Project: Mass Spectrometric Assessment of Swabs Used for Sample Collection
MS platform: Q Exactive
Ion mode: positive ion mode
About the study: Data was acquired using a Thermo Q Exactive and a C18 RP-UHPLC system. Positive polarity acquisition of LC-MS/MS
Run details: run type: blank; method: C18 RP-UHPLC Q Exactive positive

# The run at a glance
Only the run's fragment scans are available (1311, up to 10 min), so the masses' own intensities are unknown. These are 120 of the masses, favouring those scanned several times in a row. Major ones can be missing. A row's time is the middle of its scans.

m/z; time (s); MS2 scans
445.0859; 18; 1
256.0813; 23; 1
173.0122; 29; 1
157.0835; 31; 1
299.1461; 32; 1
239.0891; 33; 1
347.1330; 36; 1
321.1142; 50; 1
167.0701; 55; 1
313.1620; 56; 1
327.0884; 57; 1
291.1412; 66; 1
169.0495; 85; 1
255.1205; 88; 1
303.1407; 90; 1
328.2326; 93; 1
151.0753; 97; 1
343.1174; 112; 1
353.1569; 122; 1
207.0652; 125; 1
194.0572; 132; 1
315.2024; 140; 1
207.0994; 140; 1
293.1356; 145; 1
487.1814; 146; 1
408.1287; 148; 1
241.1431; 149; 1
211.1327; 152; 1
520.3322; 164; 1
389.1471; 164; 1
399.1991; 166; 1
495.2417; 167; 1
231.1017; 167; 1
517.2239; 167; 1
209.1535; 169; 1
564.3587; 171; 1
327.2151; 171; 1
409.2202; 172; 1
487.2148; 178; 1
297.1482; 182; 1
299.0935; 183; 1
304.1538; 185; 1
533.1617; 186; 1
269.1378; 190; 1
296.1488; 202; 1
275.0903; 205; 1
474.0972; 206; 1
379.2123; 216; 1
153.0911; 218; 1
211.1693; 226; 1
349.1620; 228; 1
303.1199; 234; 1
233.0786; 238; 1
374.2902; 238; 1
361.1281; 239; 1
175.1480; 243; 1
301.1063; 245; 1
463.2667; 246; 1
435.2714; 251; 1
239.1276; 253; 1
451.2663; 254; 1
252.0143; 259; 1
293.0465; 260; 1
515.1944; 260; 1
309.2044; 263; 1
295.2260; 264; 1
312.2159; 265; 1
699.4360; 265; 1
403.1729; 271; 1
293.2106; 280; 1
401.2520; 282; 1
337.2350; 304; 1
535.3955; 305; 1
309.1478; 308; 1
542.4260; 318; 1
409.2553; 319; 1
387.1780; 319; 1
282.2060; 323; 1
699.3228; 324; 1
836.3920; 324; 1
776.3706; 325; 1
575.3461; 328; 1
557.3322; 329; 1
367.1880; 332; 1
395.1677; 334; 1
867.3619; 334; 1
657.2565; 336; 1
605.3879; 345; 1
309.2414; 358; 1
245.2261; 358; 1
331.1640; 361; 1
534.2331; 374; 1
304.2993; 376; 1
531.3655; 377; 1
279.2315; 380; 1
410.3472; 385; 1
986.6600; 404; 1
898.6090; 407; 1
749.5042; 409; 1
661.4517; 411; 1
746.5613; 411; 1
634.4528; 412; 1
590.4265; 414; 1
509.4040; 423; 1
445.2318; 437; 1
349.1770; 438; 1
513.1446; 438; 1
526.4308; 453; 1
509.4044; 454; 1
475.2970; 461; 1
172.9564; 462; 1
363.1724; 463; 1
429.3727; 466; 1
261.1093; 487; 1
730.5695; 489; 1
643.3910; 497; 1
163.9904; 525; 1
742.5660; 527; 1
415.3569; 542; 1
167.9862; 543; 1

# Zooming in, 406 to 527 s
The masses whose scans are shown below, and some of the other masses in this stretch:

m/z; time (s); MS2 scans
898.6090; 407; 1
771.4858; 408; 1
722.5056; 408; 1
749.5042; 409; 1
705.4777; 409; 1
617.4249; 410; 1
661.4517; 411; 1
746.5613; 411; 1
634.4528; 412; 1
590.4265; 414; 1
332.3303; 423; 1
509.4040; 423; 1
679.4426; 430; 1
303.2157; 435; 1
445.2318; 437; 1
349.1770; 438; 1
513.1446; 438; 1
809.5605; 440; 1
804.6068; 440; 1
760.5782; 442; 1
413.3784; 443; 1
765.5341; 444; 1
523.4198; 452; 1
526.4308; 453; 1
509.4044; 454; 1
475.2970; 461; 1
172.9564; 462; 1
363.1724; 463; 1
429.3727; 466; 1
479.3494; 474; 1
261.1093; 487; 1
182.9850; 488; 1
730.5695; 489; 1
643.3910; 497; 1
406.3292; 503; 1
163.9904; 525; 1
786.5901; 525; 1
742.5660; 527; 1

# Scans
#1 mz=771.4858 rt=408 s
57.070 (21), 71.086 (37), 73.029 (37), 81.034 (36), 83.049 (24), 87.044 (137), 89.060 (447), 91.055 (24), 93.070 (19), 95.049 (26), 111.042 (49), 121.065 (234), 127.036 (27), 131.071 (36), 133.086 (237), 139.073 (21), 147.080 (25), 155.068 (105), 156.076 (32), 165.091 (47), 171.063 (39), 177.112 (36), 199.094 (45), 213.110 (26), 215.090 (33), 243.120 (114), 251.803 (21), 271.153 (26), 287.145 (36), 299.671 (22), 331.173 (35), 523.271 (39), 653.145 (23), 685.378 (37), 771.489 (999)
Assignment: [M+Na]+ of C39H72O13; a weak lead is CCCCCCCCCc1ccc(OCCOCCOCCOCCOCCOCCOCCOCCOCCOCCOCCOCCO)cc1 or something close to it. This ion alone may not settle the call. (p = 0.51).
Annotated peaks: 57.070: C4H9+; 71.086: C5H11+; 73.029: C3H5O2+; 81.034: C5H5O+; 83.049: C5H7O+; 87.044: C4H7O2+; 89.060: C4H9O2+; 91.055: C7H7+; 93.070: C7H9+; 95.049: C6H7O+; 111.042: C4H8NaO2+; 121.065: C8H9O+; 127.036: C4H8NaO3+; 131.071: C6H11O3+; 133.086: C6H13O3+; 139.073: C6H12NaO2+; 147.080: C10H11O+; 155.068: C6H12NaO3+; 165.091: C10H13O2+; 171.063: C6H12NaO4+; 177.112: C8H17O4+; 199.094: C8H16NaO4+; 213.110: C9H18NaO4+; 243.120: C10H20NaO5+; 271.153: C12H24NaO5+; 287.145: C12H24NaO6+; 331.173: C14H28NaO7+; 523.271: C22H44NaO12+; 685.378: C33H58NaO13+; 771.489: C39H72NaO13+ precursor

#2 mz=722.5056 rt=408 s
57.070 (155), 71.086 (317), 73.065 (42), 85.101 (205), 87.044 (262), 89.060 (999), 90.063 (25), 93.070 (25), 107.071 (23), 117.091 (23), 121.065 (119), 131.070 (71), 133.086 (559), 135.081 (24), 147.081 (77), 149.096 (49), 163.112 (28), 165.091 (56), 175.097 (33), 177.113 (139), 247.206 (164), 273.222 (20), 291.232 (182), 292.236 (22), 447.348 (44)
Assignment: [M+NH4]+ of C37H68O12; a weak lead is CCCCCCCCCc1ccc(OCCOCCOCCOCCOCCOCCOCCOCCOCCOCCOCCO)cc1 or something close to it. (p = 0.53). Class: Phenol ethers.
Structure candidates for C37H68O12 [M+NH4]+, most likely first: CCCCCCCCCc1ccc(OCCOCCOCCOCCOCCOCCOCCOCCOCCOCCOCCO)cc1: 0.37; CCCCCCC(C)(C)c1ccc(OCCOCCOCCOCCOCCOCCOCCOCCOCCOCCOCCO)cc1: 0.11; CCC(C)CCC(CC)c1ccc(OCCOCCOCCOCCOCCOCCOCCOCCOCCOCCOCCO)cc1: 0.06; not listed: 0.46
Annotated peaks: 57.070: C4H9+; 71.086: C5H11+; 73.065: C4H9O+; 85.101: C6H13+; 87.044: C4H7O2+; 89.060: C4H9O2+; 121.065: C8H9O+; 131.070: C6H11O3+; 133.086: C6H13O3+; 147.081: C10H11O+; 149.096: C10H13O+; 165.091: C10H13O2+; 177.113: C8H17O4+; 247.206: C17H27O+; 291.232: C19H31O2+

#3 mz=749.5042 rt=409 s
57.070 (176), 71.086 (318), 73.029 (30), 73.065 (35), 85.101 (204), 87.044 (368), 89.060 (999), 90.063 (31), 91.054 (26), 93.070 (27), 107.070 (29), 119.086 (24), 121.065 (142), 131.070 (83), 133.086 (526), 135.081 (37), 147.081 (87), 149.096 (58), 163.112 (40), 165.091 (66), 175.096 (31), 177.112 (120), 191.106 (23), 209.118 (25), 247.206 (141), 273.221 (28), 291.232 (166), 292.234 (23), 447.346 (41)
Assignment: Elutes with scan 1, and the two masses fit one molecule, C39H72O13, as [M+Na]+ there and [M+H]+ here. [M+H]+ of C39H72O13; a weak lead is CCCCCCCCCc1ccc(OCCOCCOCCOCCOCCOCCOCCOCCOCCOCCOCCOCCO)cc1 or something close to it. (p = 0.52).
Structure candidates for C39H72O13 [M+H]+, most likely first: CCCCCCCCCc1ccc(OCCOCCOCCOCCOCCOCCOCCOCCOCCOCCOCCOCCO)cc1: 0.38; not listed: 0.62
Annotated peaks: 57.070: C4H9+; 71.086: C5H11+; 85.101: C6H13+; 87.044: C4H7O2+; 89.060: C4H9O2+; 121.065: C8H9O+; 131.070: C6H11O3+; 133.086: C6H13O3+; 147.081: C10H11O+; 149.096: C10H13O+; 165.091: C10H13O2+; 177.112: C8H17O4+; 247.206: C17H27O+; 291.232: C19H31O2+

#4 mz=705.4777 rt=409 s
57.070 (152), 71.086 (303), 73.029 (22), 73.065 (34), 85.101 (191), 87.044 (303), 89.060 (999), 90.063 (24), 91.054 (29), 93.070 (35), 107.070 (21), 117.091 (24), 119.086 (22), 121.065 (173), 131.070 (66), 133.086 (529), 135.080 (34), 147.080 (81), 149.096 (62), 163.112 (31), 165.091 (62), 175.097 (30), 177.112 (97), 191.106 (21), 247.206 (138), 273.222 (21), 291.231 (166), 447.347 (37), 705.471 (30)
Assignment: Appears at about the same time as scan 2, and the two masses fit one molecule, C37H68O12, as [M+NH4]+ there and [M+H]+ here. [M+H]+ of C37H68O12; a weak lead is CCCCCCCCCc1ccc(OCCOCCOCCOCCOCCOCCOCCOCCOCCOCCOCCO)cc1 or something close to it. (p = 0.52). Class: Phenol ethers.
Structure candidates for C37H68O12 [M+H]+, most likely first: CCCCCCCCCc1ccc(OCCOCCOCCOCCOCCOCCOCCOCCOCCOCCOCCO)cc1: 0.30; not listed: 0.70
Annotated peaks: 57.070: C4H9+; 71.086: C5H11+; 85.101: C6H13+; 87.044: C4H7O2+; 89.060: C4H9O2+; 121.065: C8H9O+; 131.070: C6H11O3+; 133.086: C6H13O3+; 147.080: C10H11O+; 149.096: C10H13O+; 165.091: C10H13O2+; 177.112: C8H17O4+; 247.206: C17H27O+; 291.231: C19H31O2+; 705.471: C37H69O12+ precursor

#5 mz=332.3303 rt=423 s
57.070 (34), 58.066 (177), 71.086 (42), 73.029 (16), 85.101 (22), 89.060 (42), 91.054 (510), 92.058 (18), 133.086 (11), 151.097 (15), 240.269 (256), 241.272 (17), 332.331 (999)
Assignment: [M]+ of C23H42N: Benzyl-dimethyl-tetradecylammonium, CCCCCCCCCCCCCC[N+](C)(C)Cc1ccccc1, or an isomer much like it. (p = 0.96). Class: Benzene and substituted derivatives.
Annotated peaks: 57.070: C4H9+; 58.066: C3H8N+; 71.086: C5H11+; 85.101: C6H13+; 91.054: C7H7+; 240.269: C16H34N+; 332.331: C23H42N+ precursor

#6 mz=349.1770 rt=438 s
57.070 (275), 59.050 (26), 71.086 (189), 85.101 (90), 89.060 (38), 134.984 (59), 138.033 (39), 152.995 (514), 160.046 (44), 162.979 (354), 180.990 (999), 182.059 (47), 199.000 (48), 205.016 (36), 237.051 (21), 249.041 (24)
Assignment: Composition C16H30O6P+; not identified further. This ion alone may not settle the call. (p = 0.92).
Annotated peaks: 57.070: C4H9+; 71.086: C5H11+; 85.101: C6H13+; 134.984: C3H4O4P+; 152.995: C3H6O5P+; 162.979: C4H4O5P+; 180.990: C4H6O6P+

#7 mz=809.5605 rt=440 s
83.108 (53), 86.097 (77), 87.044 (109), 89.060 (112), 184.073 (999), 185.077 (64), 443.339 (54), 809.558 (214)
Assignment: By mass alone: 89.060 C4H9O2+, 87.044 C4H7O2+, 86.097 C5H12N+. No confident formula. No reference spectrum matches.

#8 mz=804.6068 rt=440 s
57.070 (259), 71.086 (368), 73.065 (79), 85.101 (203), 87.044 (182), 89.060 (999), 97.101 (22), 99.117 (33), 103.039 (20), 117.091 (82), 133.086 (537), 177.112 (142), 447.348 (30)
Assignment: [M+NH4]+ of C40H82O14; a weak lead is CCCCCCCCCCCCCCOCCOCCOCCOCCOCCOCCOCCOCCOCCOCCOCCOCCOCCO or something close to it. (p = 0.52). Class: Organooxygen compounds.
Annotated peaks: 57.070: C4H9+; 71.086: C5H11+; 73.065: C4H9O+; 85.101: C6H13+; 87.044: C4H7O2+; 89.060: C4H9O2+; 117.091: C6H13O2+; 133.086: C6H13O3+; 177.112: C8H17O4+

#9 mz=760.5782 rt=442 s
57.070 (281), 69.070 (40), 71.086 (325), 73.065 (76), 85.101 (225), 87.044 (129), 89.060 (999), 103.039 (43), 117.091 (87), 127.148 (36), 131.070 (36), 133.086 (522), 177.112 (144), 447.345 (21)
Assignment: [M+NH4]+ of C38H78O13; a weak lead is CCCCCCCCCCCCCCOCCOCCOCCOCCOCCOCCOCCOCCOCCOCCOCCOCCO or something close to it. (p = 0.53). Class: Organooxygen compounds.
Annotated peaks: 57.070: C4H9+; 71.086: C5H11+; 73.065: C4H9O+; 85.101: C6H13+; 87.044: C4H7O2+; 89.060: C4H9O2+; 103.039: C4H7O3+; 117.091: C6H13O2+; 133.086: C6H13O3+; 177.112: C8H17O4+

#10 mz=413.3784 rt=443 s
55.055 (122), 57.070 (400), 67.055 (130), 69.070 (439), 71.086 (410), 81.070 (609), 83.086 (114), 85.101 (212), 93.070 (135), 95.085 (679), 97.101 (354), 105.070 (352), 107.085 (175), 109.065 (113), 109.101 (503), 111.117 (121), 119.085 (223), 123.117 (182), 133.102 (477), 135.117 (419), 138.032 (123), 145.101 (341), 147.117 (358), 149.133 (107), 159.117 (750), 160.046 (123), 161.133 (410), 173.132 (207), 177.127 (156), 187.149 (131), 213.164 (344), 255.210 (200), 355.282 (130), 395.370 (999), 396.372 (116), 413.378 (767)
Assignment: Composition C29H49O+; not identified further. (p = 1.00). Class: Steroids and steroid derivatives.
Annotated peaks: 55.055: C4H7+; 57.070: C4H9+; 67.055: C5H7+; 69.070: C5H9+; 71.086: C5H11+; 81.070: C6H9+; 83.086: C6H11+; 85.101: C6H13+; 93.070: C7H9+; 95.085: C7H11+; 97.101: C7H13+; 105.070: C8H9+; 107.085: C8H11+; 109.065: C7H9O+; 109.101: C8H13+; 111.117: C8H15+; 119.085: C9H11+; 123.117: C9H15+; 133.102: C10H13+; 135.117: C10H15+; 145.101: C11H13+; 147.117: C11H15+; 149.133: C11H17+; 159.117: C12H15+; 161.133: C12H17+; 173.132: C13H17+; 177.127: C12H17O+; 187.149: C14H19+; 213.164: C16H21+; 255.210: C19H27+; 413.378: C29H49O+ precursor

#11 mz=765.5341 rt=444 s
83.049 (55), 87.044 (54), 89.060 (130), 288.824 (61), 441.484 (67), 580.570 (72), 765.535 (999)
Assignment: Appears at about the same time as scan 9, and together they fit one molecule, C38H78O13, as [M+NH4]+ there and [M+Na]+ here. So this ion is probably C38H78NaO13+.
Annotated peaks: 83.049: C5H7O+; 87.044: C4H7O2+; 89.060: C4H9O2+; 765.535: C38H78NaO13+ precursor

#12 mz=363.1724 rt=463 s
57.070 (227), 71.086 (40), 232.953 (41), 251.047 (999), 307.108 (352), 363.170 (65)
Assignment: Likely formula C20H27O4P ([M+H]+, ion C20H28O4P+). (p = 0.96). Class: Organic phosphoric acids and derivatives.
Structure candidates for C20H27O4P [M+H]+, most likely first: bis(4-tert-butylphenyl) hydrogen phosphate, CC(C)(C)c1ccc(OP(=O)(O)Oc2ccc(C(C)(C)C)cc2)cc1: 0.46; bis(2-tert-butylphenyl) hydrogen phosphate, CC(C)(C)c1ccccc1OP(=O)(O)Oc1ccccc1C(C)(C)C: 0.05; not listed: 0.49
Annotated peaks: 57.070: C4H9+; 251.047: C12H12O4P+; 307.108: C16H20O4P+; 363.170: C20H28O4P+ precursor

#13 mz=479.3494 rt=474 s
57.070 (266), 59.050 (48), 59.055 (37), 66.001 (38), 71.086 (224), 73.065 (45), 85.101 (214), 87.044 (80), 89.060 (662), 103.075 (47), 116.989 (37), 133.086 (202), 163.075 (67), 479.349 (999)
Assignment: [M+Na]+ of C30H48O3; a weak lead is Testosterone undecanoate, CCCCCCCCCCC(=O)OC1CCC2C3CCC4=CC(=O)CCC4(C)C3CCC12C or something close to it. (p = 0.59).
Annotated peaks: 57.070: C4H9+; 59.050: C3H7O+; 71.086: C5H11+; 73.065: C4H9O+; 85.101: C6H13+; 87.044: C4H7O2+; 103.075: C5H11O2+; 163.075: C10H11O2+; 479.349: C30H48NaO3+ precursor

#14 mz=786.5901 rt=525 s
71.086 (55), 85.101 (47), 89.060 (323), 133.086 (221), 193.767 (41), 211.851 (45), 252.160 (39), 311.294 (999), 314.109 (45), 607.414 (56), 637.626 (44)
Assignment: [M+NH4]+ of C40H80O13; a weak lead is CCCCCCCCCCCCCCCCCC(=O)OCCOCCOCCOCCOCCOCCOCCOCCOCCOCCOCCO or something close to it. (p = 0.65).
Annotated peaks: 71.086: C5H11+; 85.101: C6H13+; 89.060: C4H9O2+; 133.086: C6H13O3+; 311.294: C20H39O2+; 314.109: C10H20NO10+

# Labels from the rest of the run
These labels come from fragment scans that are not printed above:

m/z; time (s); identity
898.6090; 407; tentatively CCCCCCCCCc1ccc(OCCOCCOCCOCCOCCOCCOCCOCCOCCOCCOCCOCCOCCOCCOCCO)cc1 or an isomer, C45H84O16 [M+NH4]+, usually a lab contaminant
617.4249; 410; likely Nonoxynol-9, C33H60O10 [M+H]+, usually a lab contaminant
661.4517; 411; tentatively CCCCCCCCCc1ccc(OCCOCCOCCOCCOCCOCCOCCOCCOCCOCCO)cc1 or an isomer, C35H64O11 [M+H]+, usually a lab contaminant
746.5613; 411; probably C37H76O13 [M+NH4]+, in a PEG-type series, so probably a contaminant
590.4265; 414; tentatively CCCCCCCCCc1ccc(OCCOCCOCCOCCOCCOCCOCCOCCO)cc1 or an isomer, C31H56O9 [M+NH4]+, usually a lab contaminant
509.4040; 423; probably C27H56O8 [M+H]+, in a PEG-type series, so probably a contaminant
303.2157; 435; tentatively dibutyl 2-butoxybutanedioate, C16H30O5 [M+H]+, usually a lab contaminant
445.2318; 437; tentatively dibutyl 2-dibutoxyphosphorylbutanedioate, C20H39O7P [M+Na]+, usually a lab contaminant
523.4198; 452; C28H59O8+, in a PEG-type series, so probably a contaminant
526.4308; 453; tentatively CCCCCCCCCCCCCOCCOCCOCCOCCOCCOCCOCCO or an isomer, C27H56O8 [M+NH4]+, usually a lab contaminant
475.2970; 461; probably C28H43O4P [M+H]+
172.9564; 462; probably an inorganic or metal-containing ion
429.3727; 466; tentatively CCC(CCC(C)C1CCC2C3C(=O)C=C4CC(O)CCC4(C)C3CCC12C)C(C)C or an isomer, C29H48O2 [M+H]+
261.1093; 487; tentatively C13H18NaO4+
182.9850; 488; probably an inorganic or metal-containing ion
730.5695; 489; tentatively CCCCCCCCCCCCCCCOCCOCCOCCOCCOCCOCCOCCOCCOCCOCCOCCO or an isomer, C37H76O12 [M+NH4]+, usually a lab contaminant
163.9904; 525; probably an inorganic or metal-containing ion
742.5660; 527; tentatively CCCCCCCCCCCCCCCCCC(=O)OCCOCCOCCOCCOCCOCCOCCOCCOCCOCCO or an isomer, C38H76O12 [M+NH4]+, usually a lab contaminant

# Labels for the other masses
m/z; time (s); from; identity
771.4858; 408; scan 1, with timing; probably [M+Na]+ of the molecule that gives 749.5042 (C39H72O13), usually a lab contaminant
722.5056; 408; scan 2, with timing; probably [M+NH4]+ of the molecule that gives 705.4777 (C37H68O12), usually a lab contaminant
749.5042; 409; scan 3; tentatively CCCCCCCCCc1ccc(OCCOCCOCCOCCOCCOCCOCCOCCOCCOCCOCCOCCO)cc1 or an isomer, C39H72O13 [M+H]+, usually a lab contaminant
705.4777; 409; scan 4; tentatively CCCCCCCCCc1ccc(OCCOCCOCCOCCOCCOCCOCCOCCOCCOCCOCCO)cc1 or an isomer, C37H68O12 [M+H]+, usually a lab contaminant
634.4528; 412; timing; probably [M+NH4]+ of the molecule that gives 617.4249 (likely Nonoxynol-9), usually a lab contaminant
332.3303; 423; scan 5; Benzyl-dimethyl-tetradecylammonium or an isomer, C23H42N [M]+, usually a lab contaminant
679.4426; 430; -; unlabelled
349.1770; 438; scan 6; probably C16H30O6P+
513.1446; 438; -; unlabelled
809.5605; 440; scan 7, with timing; probably [M+Na]+ of the molecule that gives 804.6068 (C40H82O14), usually a lab contaminant
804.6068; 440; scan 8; tentatively CCCCCCCCCCCCCCOCCOCCOCCOCCOCCOCCOCCOCCOCCOCCOCCOCCOCCO or an isomer, C40H82O14 [M+NH4]+, usually a lab contaminant
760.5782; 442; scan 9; tentatively CCCCCCCCCCCCCCOCCOCCOCCOCCOCCOCCOCCOCCOCCOCCOCCOCCO or an isomer, C38H78O13 [M+NH4]+, usually a lab contaminant
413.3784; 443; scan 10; C29H49O+
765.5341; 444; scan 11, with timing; probably [M+Na]+ of the molecule that gives 760.5782 (C38H78O13), usually a lab contaminant
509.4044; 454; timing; probably [M+H]+ of the molecule that gives 526.4308 (tentatively CCCCCCCCCCCCCOCCOCCOCCOCCOCCOCCOCCO or an isomer), usually a lab contaminant
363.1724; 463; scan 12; probably C20H27O4P [M+H]+
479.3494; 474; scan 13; tentatively Testosterone undecanoate or an isomer, C30H48O3 [M+Na]+
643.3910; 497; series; likely an ethoxylated polymer, in a series 44.026 Da apart in neutral mass
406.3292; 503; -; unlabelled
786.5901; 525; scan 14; tentatively CCCCCCCCCCCCCCCCCC(=O)OCCOCCOCCOCCOCCOCCOCCOCCOCCOCCOCCO or an isomer, C40H80O13 [M+NH4]+, usually a lab contaminant

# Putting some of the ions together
- At 409 s, 2 masses probably come from one molecule, tentatively CCCCCCCCCc1ccc(OCCOCCOCCOCCOCCOCCOCCOCCOCCOCCOCCOCCO)cc1 or an isomer (C39H72O13), usually a lab contaminant: 749.5042 [M+H]+ and 771.4858 [M+Na]+.
- At 409 s, 2 masses probably come from one molecule, tentatively CCCCCCCCCc1ccc(OCCOCCOCCOCCOCCOCCOCCOCCOCCOCCOCCO)cc1 or an isomer (C37H68O12), usually a lab contaminant: 705.4777 [M+H]+ and 722.5056 [M+NH4]+.
- At 410 s, 2 masses probably come from one molecule, likely Nonoxynol-9 (C33H60O10), usually a lab contaminant: 617.4249 [M+H]+ and 634.4528 [M+NH4]+.
- At 440 s, 2 masses probably come from one molecule, tentatively CCCCCCCCCCCCCCOCCOCCOCCOCCOCCOCCOCCOCCOCCOCCOCCOCCOCCO or an isomer (C40H82O14), usually a lab contaminant: 804.6068 [M+NH4]+ and 809.5605 [M+Na]+.
- At 442 s, 2 masses probably come from one molecule, tentatively CCCCCCCCCCCCCCOCCOCCOCCOCCOCCOCCOCCOCCOCCOCCOCCOCCO or an isomer (C38H78O13), usually a lab contaminant: 760.5782 [M+NH4]+ and 765.5341 [M+Na]+.
- At 453 s, 2 masses probably come from one molecule, tentatively CCCCCCCCCCCCCOCCOCCOCCOCCOCCOCCOCCO or an isomer (C27H56O8), usually a lab contaminant: 526.4308 [M+NH4]+ and 509.4044 [M+H]+.